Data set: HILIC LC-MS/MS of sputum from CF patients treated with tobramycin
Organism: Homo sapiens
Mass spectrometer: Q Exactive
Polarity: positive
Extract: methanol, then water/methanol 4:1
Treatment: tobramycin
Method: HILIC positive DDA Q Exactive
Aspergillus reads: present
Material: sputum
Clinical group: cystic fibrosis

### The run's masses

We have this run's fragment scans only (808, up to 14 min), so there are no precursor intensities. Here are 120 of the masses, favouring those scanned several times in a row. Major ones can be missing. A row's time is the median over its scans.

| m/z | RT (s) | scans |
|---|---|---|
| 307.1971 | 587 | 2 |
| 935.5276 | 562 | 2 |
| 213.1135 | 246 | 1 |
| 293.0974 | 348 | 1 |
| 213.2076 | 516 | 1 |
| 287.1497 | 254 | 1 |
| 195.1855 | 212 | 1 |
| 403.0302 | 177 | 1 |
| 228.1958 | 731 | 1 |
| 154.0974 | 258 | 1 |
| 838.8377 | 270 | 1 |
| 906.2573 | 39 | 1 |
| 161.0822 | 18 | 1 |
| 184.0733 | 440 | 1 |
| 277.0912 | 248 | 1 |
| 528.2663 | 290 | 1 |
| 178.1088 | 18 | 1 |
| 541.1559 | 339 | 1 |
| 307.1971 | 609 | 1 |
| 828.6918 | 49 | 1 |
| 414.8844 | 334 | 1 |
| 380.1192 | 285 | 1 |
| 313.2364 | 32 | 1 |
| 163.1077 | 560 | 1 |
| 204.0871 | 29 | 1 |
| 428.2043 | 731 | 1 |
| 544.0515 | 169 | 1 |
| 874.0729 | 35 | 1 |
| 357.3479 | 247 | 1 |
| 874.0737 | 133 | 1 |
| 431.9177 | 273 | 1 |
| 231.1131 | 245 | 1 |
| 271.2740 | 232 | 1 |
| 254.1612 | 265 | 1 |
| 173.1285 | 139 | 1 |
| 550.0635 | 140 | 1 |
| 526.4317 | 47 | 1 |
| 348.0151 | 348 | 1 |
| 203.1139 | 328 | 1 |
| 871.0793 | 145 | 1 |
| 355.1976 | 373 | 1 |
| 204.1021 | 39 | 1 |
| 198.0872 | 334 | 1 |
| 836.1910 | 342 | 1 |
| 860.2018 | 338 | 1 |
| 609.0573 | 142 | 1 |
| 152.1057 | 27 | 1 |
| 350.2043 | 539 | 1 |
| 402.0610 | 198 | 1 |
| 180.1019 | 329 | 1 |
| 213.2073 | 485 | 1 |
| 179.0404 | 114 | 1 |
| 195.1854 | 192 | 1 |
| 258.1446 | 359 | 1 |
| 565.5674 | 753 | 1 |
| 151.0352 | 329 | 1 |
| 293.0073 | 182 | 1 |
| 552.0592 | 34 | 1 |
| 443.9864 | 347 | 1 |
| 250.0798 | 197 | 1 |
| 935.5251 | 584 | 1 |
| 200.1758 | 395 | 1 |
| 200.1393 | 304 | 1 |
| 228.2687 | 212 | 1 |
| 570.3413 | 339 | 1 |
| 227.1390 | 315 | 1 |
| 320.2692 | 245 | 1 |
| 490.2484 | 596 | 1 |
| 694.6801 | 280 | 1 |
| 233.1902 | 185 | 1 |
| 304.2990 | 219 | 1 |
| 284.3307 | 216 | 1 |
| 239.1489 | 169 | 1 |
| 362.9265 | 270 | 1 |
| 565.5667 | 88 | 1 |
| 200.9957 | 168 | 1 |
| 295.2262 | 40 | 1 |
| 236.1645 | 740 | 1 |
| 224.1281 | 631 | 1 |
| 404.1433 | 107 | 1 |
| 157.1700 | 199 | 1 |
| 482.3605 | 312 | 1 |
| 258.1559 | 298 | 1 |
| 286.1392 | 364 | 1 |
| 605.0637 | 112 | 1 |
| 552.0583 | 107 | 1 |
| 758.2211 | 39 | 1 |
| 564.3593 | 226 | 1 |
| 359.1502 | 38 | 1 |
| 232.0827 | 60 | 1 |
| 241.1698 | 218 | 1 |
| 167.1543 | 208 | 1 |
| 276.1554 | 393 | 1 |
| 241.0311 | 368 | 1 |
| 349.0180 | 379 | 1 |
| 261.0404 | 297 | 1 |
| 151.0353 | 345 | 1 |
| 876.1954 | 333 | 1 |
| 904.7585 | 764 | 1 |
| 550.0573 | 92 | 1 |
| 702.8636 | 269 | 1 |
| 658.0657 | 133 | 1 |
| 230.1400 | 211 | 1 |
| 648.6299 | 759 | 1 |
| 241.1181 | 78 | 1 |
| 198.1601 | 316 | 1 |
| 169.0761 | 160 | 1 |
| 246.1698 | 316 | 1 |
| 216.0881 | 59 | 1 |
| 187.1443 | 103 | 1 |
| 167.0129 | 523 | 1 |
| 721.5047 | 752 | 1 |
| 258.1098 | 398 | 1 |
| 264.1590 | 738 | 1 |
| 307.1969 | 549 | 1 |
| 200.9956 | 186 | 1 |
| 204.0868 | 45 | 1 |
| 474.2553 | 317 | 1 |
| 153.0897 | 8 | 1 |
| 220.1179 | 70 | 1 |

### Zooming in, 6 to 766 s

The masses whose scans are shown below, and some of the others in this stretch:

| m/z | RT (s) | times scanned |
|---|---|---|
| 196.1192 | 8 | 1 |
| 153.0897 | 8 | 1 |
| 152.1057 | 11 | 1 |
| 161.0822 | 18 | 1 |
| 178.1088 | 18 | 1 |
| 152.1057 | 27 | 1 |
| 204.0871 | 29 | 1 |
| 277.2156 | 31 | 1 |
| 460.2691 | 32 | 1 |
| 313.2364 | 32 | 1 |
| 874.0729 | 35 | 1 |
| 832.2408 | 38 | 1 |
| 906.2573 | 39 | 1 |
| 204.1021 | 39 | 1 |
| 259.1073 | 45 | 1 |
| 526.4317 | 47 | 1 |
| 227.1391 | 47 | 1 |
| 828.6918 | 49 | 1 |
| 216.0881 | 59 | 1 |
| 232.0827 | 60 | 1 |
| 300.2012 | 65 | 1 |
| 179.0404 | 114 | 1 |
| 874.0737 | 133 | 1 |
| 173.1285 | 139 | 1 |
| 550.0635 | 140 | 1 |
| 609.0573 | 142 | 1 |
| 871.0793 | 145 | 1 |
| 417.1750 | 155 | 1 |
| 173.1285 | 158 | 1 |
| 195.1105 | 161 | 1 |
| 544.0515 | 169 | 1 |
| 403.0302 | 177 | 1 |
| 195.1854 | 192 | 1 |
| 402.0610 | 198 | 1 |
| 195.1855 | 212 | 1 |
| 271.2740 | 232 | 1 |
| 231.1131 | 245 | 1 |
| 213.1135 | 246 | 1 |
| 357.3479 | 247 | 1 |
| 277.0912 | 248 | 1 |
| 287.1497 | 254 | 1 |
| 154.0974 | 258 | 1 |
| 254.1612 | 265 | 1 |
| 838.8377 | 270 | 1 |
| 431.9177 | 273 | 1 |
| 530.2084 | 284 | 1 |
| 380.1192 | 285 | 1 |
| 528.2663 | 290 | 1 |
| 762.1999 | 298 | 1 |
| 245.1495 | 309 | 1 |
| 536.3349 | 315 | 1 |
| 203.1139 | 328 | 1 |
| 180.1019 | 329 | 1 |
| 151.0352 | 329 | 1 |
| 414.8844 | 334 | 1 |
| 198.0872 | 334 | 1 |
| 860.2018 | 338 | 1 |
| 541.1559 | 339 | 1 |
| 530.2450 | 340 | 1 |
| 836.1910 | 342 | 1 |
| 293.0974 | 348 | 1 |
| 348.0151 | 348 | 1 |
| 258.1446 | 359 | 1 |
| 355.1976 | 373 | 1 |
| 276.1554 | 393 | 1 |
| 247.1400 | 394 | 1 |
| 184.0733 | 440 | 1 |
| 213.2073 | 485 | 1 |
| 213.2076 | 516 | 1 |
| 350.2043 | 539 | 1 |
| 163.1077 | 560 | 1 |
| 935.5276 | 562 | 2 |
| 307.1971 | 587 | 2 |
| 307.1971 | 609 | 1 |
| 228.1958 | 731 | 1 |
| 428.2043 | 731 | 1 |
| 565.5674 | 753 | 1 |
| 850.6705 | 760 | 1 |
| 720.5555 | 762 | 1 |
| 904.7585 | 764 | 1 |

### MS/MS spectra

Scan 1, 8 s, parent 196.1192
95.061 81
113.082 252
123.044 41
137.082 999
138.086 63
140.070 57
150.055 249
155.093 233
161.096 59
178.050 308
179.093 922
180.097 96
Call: C8H14N5O+; most likely C8H13N5O as [M+H]+. No structure assigned.
Peak assignments:
  95.061 = C5H7N2+
  113.082 = C4H9N4+
  137.082 = C6H9N4+
  155.093 = C6H11N4O+
  179.093 = C8H11N4O+

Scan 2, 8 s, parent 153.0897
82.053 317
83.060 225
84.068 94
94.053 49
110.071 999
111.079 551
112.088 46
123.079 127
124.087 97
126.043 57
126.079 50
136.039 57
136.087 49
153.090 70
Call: Losses from the precursor: CH2O to 123.079, C2H2O to 111.079. By mass alone: 124.087 C6H10N3+, 110.071 C5H8N3+, 83.060 C4H7N2+. Possible markers: 110.071 (histidine immonium).

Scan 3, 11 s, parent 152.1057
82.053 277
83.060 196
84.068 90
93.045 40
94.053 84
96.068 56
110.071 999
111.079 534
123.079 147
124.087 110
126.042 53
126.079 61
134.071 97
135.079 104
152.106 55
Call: Losses from the precursor: NH3 to 135.079. By mass alone: 124.087 C6H10N3+, 110.071 C5H8N3+, 83.060 C4H7N2+. Possible markers: 110.071 (histidine immonium).

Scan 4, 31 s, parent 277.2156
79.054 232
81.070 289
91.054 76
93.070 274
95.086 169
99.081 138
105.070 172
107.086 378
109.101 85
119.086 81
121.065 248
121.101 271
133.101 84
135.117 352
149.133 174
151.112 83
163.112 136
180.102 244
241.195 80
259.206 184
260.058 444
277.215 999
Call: Ion formula C18H29O2+; adduct and structure open.
Peak assignments:
  79.054 = C6H7+
  81.070 = C6H9+
  91.054 = C7H7+
  93.070 = C7H9+
  95.086 = C7H11+
  99.081 = C6H11O+
  105.070 = C8H9+
  107.086 = C8H11+
  109.101 = C8H13+
  119.086 = C9H11+
  121.065 = C8H9O+
  121.101 = C9H13+
  133.101 = C10H13+
  135.117 = C10H15+
  149.133 = C11H17+
  151.112 = C10H15O+
  163.112 = C11H15O+
  241.195 = C18H25+
  259.206 = C18H27O+
  277.215 = C18H29O2+ precursor

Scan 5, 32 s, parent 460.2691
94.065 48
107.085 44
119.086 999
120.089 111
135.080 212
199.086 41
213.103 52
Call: By mass alone: 135.080 C9H11O+, 119.086 C9H11+. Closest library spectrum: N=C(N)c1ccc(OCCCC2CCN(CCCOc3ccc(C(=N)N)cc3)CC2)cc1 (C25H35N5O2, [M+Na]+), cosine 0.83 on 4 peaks; too weak to name it.

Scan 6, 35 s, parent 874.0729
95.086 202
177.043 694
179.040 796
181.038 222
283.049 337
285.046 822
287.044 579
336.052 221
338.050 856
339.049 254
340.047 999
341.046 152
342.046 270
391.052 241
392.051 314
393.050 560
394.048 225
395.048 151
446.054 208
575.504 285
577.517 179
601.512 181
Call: By mass alone: 95.086 C7H11+.

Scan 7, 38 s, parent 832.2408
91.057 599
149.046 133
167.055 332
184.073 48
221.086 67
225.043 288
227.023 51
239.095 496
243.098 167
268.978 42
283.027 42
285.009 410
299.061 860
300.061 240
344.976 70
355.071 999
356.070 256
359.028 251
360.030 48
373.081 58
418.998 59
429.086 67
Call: Likely siloxane background ion.

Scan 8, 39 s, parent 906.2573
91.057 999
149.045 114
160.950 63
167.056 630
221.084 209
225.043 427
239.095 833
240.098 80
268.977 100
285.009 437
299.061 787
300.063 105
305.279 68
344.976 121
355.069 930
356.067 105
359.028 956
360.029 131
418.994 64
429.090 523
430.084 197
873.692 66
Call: Likely siloxane background ion.

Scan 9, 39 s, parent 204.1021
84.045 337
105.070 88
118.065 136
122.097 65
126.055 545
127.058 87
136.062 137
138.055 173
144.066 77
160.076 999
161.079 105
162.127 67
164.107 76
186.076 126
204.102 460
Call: Ion formula probably C12H14NO2+. This ion alone may not settle the call.
Peak assignments:
  84.045 = C4H6NO+
  105.070 = C8H9+
  118.065 = C8H8N+
  122.097 = C8H12N+
  126.055 = C6H8NO2+
  138.055 = C7H8NO2+
  160.076 = C10H10NO+
  204.102 = C12H14NO2+ precursor

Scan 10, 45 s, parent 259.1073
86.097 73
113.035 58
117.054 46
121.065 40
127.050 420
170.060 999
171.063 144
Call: Ion formula probably C14H15N2O3+.
Peak assignments:
  113.035 = C4H5N2O2+
  117.054 = C5H9O3+
  121.065 = C8H9O+
  127.050 = C5H7N2O2+
  170.060 = C11H8NO+
Candidates for C14H14N2O3 [M+H]+, with the chance of each:
  CC(NC(=O)C=Cc1c[nH]c2ccccc12)C(=O)O (in silico) (12%)
  CC(NC(=O)C=Cc1cc2ccccc2[nH]1)C(=O)O (in silico) (6%)
  other (82%)

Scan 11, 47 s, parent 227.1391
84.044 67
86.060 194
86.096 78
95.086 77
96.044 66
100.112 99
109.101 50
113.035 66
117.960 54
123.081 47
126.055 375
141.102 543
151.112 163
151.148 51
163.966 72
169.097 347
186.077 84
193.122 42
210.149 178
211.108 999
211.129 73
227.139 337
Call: Ion formula probably C11H19N2O3+.
Peak assignments:
  84.044 = C4H6NO+
  86.060 = C4H8NO+
  86.096 = C5H12N+
  95.086 = C7H11+
  96.044 = C5H6NO+
  100.112 = C6H14N+
  109.101 = C8H13+
  113.035 = C4H5N2O2+
  123.081 = C8H11O+
  126.055 = C6H8NO2+
  141.102 = C7H13N2O+
  151.112 = C10H15O+
  169.097 = C8H13N2O2+
  211.108 = C10H15N2O3+
  227.139 = C11H19N2O3+ precursor

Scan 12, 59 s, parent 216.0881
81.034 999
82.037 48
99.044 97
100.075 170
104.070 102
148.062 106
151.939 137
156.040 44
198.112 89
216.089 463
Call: Tentatively kinetin, c1coc(CNc2[nH]cnc3ncnc2-3)c1 (C10H9N5O, [M+H]+).
Peak assignments:
  81.034 = C5H5O+
  148.062 = C6H6N5+
  216.089 = C10H10N5O+ precursor
Candidates for C10H9N5O [M+H]+, with the chance of each:
  kinetin, c1coc(CNc2[nH]cnc3ncnc2-3)c1 (70%)
  N-(furan-2-ylmethyl)-1H-pyrazolo[5,4-d]pyrimidin-4-amine, c1coc(CN=c2ncnc3[nH][nH]cc2-3)c1 (7%)
  other (23%)

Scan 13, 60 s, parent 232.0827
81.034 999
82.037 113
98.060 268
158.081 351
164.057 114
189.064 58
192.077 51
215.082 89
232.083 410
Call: Tentatively N2-(Furan-2-yl)methyl-guanine, O=c1[nH]c(NCc2ccco2)nc2nc[nH]c12 or a related isomer (C10H9N5O2, [M+H]+). Class: Imidazopyrimidines.
Peak assignments:
  81.034 = C5H5O+
  164.057 = C6H6N5O+
  192.077 = C9H10N3O2+
  232.083 = C10H10N5O2+ precursor
Candidates for C10H9N5O2 [M+H]+, with the chance of each:
  N2-(Furan-2-yl)methyl-guanine, O=c1[nH]c(NCc2ccco2)nc2nc[nH]c12 (49%)
  6-(furan-2-ylmethoxy)-7H-purin-2-amine, Nc1nc(OCc2ccco2)c2[nH]cnc2n1 (19%)
  6-(furan-2-ylmethylamino)-7,9-dihydropurin-8-one, O=c1[nH]c2ncnc(NCc3ccco3)c2[nH]1 (3%)
  2-amino-9-(furan-2-ylmethyl)-1H-purin-6-one, Nc1nc2c(ncn2Cc2ccco2)c(=O)[nH]1 (3%)
  other (26%)

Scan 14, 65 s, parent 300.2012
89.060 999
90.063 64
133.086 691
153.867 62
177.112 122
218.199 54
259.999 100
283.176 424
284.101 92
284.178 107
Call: Likely Hexaethylene glycol, OCCOCCOCCOCCOCCOCCO (C12H26O7, [M+NH4]+).
Peak assignments:
  89.060 = C4H9O2+
  133.086 = C6H13O3+
  283.176 = C12H27O7+
Candidates for C12H26O7 [M+NH4]+, with the chance of each:
  Hexaethylene glycol, OCCOCCOCCOCCOCCOCCO (71%)
  other (29%)

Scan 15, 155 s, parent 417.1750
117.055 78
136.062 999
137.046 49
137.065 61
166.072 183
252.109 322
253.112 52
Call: By mass alone: 166.072 C6H8N5O+, 136.062 C5H6N5+, 117.055 C5H9O3+. Possible markers: 136.062 (protonated adenine).

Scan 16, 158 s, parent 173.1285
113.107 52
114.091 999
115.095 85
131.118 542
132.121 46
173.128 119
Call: Likely N-(4-acetamidobutyl)acetamide, CC(=O)NCCCCNC(C)=O (C8H16N2O2, [M+H]+).
Peak assignments:
  113.107 = C6H13N2+
  114.091 = C6H12NO+
  131.118 = C6H15N2O+
  173.128 = C8H17N2O2+ precursor
Candidates for C8H16N2O2 [M+H]+, with the chance of each:
  N-(4-acetamidobutyl)acetamide, CC(=O)NCCCCNC(C)=O (77%)
  other (23%)

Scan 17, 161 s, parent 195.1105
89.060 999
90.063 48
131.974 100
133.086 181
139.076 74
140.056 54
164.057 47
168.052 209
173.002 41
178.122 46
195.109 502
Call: Elutes with scan 16, and together they fit one molecule, C8H16N2O2, as [M+H]+ there and [M+Na]+ here. Likely N-(4-acetamidobutyl)acetamide, CC(=O)NCCCCNC(C)=O (C8H16N2O2, [M+Na]+). This ion alone may not settle the call.
Peak assignments:
  139.076 = C8H11O2+
  195.109 = C8H16N2NaO2+ precursor

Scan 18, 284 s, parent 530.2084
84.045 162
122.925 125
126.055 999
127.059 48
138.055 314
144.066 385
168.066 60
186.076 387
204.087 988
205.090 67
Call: C20H36NO15+; most likely C20H35NO15 as [M+H]+. No structure assigned.
Peak assignments:
  84.045 = C4H6NO+
  126.055 = C6H8NO2+
  138.055 = C7H8NO2+
  144.066 = C6H10NO3+
  168.066 = C8H10NO3+
  186.076 = C8H12NO4+
  204.087 = C8H14NO5+
Candidates for C20H35NO15 [M+H]+, with the chance of each:
  Glycan A-Trisaccharide, CC(=O)NC1C(OC2C(O)C(CO)OC(O)C2OC2OC(C)C(O)C(O)C2O)OC(CO)C(O)C1O (21%)
  globo-H, CC(=O)NC1C(O)OC(CO)C(O)C1OC1OC(CO)C(O)C(O)C1OC1OC(C)C(O)C(O)C1O (10%)
  Glycan Le-X Trisaccharide, CC(=O)NC1C(O)OC(CO)C(OC2OC(CO)C(O)C(O)C2O)C1OC1OC(C)C(O)C(O)C1O (5%)
  Glycan Le-A Trisaccharide, CC(=O)NC1C(O)OC(CO)C(OC2OC(C)C(O)C(O)C2O)C1OC1OC(CO)C(O)C(O)C1O (4%)
  other (60%)

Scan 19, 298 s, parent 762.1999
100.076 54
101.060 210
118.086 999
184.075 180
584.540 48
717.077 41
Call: By mass alone: 118.086 C5H12NO2+, 101.060 C5H9O2+, 100.076 C5H10NO+.

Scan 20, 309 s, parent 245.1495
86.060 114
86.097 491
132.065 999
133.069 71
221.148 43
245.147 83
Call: Likely CC(C)CC(N)C(=O)N1CC(O)CC1C(=O)O or a close isomer (C11H20N2O4, [M+H]+).
Peak assignments:
  86.060 = C4H8NO+
  86.097 = C5H12N+
  132.065 = C5H10NO3+
  245.147 = C11H21N2O4+ precursor

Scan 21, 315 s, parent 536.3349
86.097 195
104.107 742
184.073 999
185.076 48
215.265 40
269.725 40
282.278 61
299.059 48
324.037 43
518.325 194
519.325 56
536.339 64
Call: Tentatively the lipid LPC 18:2;O (C26H50NO8P, [M+H]+).
Peak assignments:
  86.097 = C5H12N+
  104.107 = C5H14NO+
  184.073 = C5H15NO4P+
  518.325 = C26H49NO7P+
  536.339 = C26H51NO8P+ precursor

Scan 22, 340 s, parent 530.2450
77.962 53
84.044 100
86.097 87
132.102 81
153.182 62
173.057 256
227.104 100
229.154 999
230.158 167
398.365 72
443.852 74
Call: By mass alone: 132.102 C6H14NO2+, 86.097 C5H12N+, 84.044 C4H6NO+. Tentative formulas, best first: C26H41KN3O4S+ 0.09.

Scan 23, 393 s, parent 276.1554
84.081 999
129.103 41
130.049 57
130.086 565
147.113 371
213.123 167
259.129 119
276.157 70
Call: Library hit: NC(CCCCNC(=O)CCC(N)C(=O)O)C(=O)O; C11H21N3O5; [M+H]+.
Peak assignments:
  84.081 = C5H10N+
  129.103 = C6H13N2O+
  130.049 = C5H8NO3+
  130.086 = C6H12NO2+
  147.113 = C6H15N2O2+
  213.123 = C10H17N2O3+
  259.129 = C11H19N2O5+
  276.157 = C11H22N3O5+ precursor

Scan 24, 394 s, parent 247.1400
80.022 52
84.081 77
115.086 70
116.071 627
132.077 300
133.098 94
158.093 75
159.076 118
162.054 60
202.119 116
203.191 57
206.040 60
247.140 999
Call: C9H19N4O4+; most likely C9H18N4O4 as [M+H]+. No structure assigned. Class: Carboxylic acids and derivatives.
Peak assignments:
  84.081 = C5H10N+
  115.086 = C5H11N2O+
  116.071 = C5H10NO2+
  132.077 = C4H10N3O2+
  133.098 = C5H13N2O2+
  158.093 = C6H12N3O2+
  159.076 = C6H11N2O3+
  202.119 = C8H16N3O3+
  247.140 = C9H19N4O4+ precursor
Candidates for C9H18N4O4 [M+H]+, with the chance of each:
  N-omega-carboxyethyl-arginine, CC(NC(N)=NCCCC(N)C(=O)O)C(=O)O (26%)
  N=C(NCCCC(N)C(=O)O)NCCC(=O)O (in silico) (3%)
  other (71%)

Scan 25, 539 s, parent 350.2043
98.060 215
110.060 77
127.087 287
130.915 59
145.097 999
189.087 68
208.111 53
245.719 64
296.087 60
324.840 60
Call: C13H28N5O6+; most likely C13H27N5O6 as [M+H]+. No structure assigned.
Peak assignments:
  98.060 = C5H8NO+
  110.060 = C6H8NO+
  127.087 = C6H11N2O+
  145.097 = C6H13N2O2+
  189.087 = C7H13N2O4+
Candidates for C13H27N5O6 [M+H]+, with the chance of each:
  NCC1OC(OC2C(N)CC(N)C(O)C2OC(N)=O)C(N)CC1O (21%)
  NCC1OC(OC2C(N)CC(N)C(OC(N)=O)C2O)C(N)CC1O (in silico) (9%)
  NCC1OC(OC2C(N)CC(NC(N)=O)C(O)C2O)C(N)CC1O (in silico) (4%)
  other (66%)

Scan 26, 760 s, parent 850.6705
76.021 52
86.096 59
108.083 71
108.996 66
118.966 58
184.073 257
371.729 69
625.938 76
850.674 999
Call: ether phosphatidylcholine; PC O-42:5; C50H92NO7P; [M+H]+.
Peak assignments:
  86.096 = C5H12N+
  184.073 = C5H15NO4P+
  850.674 = C50H93NO7P+ precursor

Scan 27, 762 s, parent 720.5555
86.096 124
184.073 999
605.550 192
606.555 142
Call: Level 3: PC 31:0 | C39H78NO8P | [M+H]+.
Peak assignments:
  86.096 = C5H12N+
  184.073 = C5H15NO4P+

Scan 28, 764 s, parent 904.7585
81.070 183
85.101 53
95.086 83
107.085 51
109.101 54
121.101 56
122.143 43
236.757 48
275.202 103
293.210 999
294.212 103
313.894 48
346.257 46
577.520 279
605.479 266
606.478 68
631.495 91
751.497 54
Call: Ion formula probably C55H102NO8+.
Peak assignments:
  81.070 = C6H9+
  85.101 = C6H13+
  95.086 = C7H11+
  107.085 = C8H11+
  109.101 = C8H13+
  121.101 = C9H13+
  275.202 = C18H27O2+
  293.210 = C18H29O3+
  577.520 = C37H69O4+
  605.479 = C37H65O6+
  631.495 = C39H67O6+

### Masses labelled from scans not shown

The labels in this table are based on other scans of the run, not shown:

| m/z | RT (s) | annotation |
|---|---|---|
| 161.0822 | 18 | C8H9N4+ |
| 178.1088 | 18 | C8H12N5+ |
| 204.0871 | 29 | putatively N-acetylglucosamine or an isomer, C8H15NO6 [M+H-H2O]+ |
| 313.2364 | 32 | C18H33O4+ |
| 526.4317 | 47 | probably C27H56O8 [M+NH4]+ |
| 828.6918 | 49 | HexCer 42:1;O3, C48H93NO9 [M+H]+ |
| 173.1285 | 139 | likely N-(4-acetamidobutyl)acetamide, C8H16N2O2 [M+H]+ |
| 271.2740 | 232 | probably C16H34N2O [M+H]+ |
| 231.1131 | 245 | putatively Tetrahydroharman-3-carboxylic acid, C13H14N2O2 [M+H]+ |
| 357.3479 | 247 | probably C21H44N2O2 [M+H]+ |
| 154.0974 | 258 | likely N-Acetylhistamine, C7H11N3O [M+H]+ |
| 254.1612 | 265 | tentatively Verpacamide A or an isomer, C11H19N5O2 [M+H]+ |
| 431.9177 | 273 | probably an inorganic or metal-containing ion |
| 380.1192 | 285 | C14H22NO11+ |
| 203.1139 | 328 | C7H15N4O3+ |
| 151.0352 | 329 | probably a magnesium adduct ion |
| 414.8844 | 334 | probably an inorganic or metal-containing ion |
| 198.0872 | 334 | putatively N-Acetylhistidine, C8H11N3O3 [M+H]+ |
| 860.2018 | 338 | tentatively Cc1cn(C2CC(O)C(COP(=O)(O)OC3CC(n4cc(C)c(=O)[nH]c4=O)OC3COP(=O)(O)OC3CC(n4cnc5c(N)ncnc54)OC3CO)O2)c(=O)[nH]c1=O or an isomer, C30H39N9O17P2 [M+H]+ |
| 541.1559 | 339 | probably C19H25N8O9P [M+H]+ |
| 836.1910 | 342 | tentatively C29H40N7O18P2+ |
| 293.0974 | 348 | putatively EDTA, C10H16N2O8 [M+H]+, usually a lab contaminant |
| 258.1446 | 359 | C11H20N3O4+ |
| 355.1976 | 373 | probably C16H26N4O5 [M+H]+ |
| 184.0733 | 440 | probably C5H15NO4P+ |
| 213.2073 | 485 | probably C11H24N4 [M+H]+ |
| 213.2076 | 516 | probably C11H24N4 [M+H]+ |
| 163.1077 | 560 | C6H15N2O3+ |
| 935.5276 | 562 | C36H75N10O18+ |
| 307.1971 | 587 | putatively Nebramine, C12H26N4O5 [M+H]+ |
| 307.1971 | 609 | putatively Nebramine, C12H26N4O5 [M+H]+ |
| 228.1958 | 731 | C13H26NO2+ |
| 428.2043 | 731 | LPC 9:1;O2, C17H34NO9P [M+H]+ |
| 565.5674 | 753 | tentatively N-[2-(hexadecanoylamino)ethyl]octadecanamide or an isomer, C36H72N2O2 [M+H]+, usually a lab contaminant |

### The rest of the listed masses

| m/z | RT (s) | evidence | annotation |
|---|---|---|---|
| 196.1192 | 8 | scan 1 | probably C8H13N5O [M+H]+ |
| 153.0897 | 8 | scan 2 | unassigned |
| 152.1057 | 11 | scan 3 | unassigned |
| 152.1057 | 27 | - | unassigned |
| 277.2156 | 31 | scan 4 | C18H29O2+ |
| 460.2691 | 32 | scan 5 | unassigned |
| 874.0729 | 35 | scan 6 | unassigned |
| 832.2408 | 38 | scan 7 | probably a siloxane background ion |
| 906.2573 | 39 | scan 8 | probably a siloxane background ion |
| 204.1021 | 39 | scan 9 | tentatively C12H14NO2+ |
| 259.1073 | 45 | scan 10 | tentatively C14H15N2O3+ |
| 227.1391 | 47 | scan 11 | tentatively C11H19N2O3+ |
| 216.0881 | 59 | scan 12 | tentatively kinetin, C10H9N5O [M+H]+ |
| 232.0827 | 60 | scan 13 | tentatively N2-(Furan-2-yl)methyl-guanine or an isomer, C10H9N5O2 [M+H]+ |
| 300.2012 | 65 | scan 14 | likely Hexaethylene glycol, C12H26O7 [M+NH4]+, usually a lab contaminant |
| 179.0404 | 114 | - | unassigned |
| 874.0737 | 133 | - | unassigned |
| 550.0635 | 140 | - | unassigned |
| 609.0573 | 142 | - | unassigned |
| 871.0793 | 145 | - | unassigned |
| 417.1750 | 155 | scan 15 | unassigned |
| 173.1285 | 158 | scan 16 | likely N-(4-acetamidobutyl)acetamide, C8H16N2O2 [M+H]+ |
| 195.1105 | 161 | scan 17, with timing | probably [M+Na]+ of the molecule that gives 173.1285 (likely N-(4-acetamidobutyl)acetamide) |
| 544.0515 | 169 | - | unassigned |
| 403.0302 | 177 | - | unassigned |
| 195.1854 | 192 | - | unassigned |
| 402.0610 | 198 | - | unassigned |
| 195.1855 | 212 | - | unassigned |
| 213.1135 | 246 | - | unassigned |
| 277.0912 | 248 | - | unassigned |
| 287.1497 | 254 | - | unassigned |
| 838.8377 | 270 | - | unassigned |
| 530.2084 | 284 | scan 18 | probably C20H35NO15 [M+H]+ |
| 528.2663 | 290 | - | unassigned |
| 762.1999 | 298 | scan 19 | unassigned |
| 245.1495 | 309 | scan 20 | likely CC(C)CC(N)C(=O)N1CC(O)CC1C(=O)O or an isomer, C11H20N2O4 [M+H]+ |
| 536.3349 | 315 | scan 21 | tentatively LPC 18:2;O, C26H50NO8P [M+H]+ |
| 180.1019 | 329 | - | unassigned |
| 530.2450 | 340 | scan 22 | unassigned |
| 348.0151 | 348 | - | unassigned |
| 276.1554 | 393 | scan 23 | putatively NC(CCCCNC(=O)CCC(N)C(=O)O)C(=O)O, C11H21N3O5 [M+H]+ |
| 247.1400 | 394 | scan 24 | probably C9H18N4O4 [M+H]+ |
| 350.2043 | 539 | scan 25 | probably C13H27N5O6 [M+H]+ |
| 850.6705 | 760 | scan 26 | PC O-42:5, C50H92NO7P [M+H]+ |
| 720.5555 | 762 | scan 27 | PC 31:0, C39H78NO8P [M+H]+ |
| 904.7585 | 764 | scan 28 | tentatively C55H102NO8+ |

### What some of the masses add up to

- At 158 s, 2 masses probably come from one molecule, likely N-(4-acetamidobutyl)acetamide (C8H16N2O2): 173.1285 [M+H]+ and 195.1105 [M+Na]+.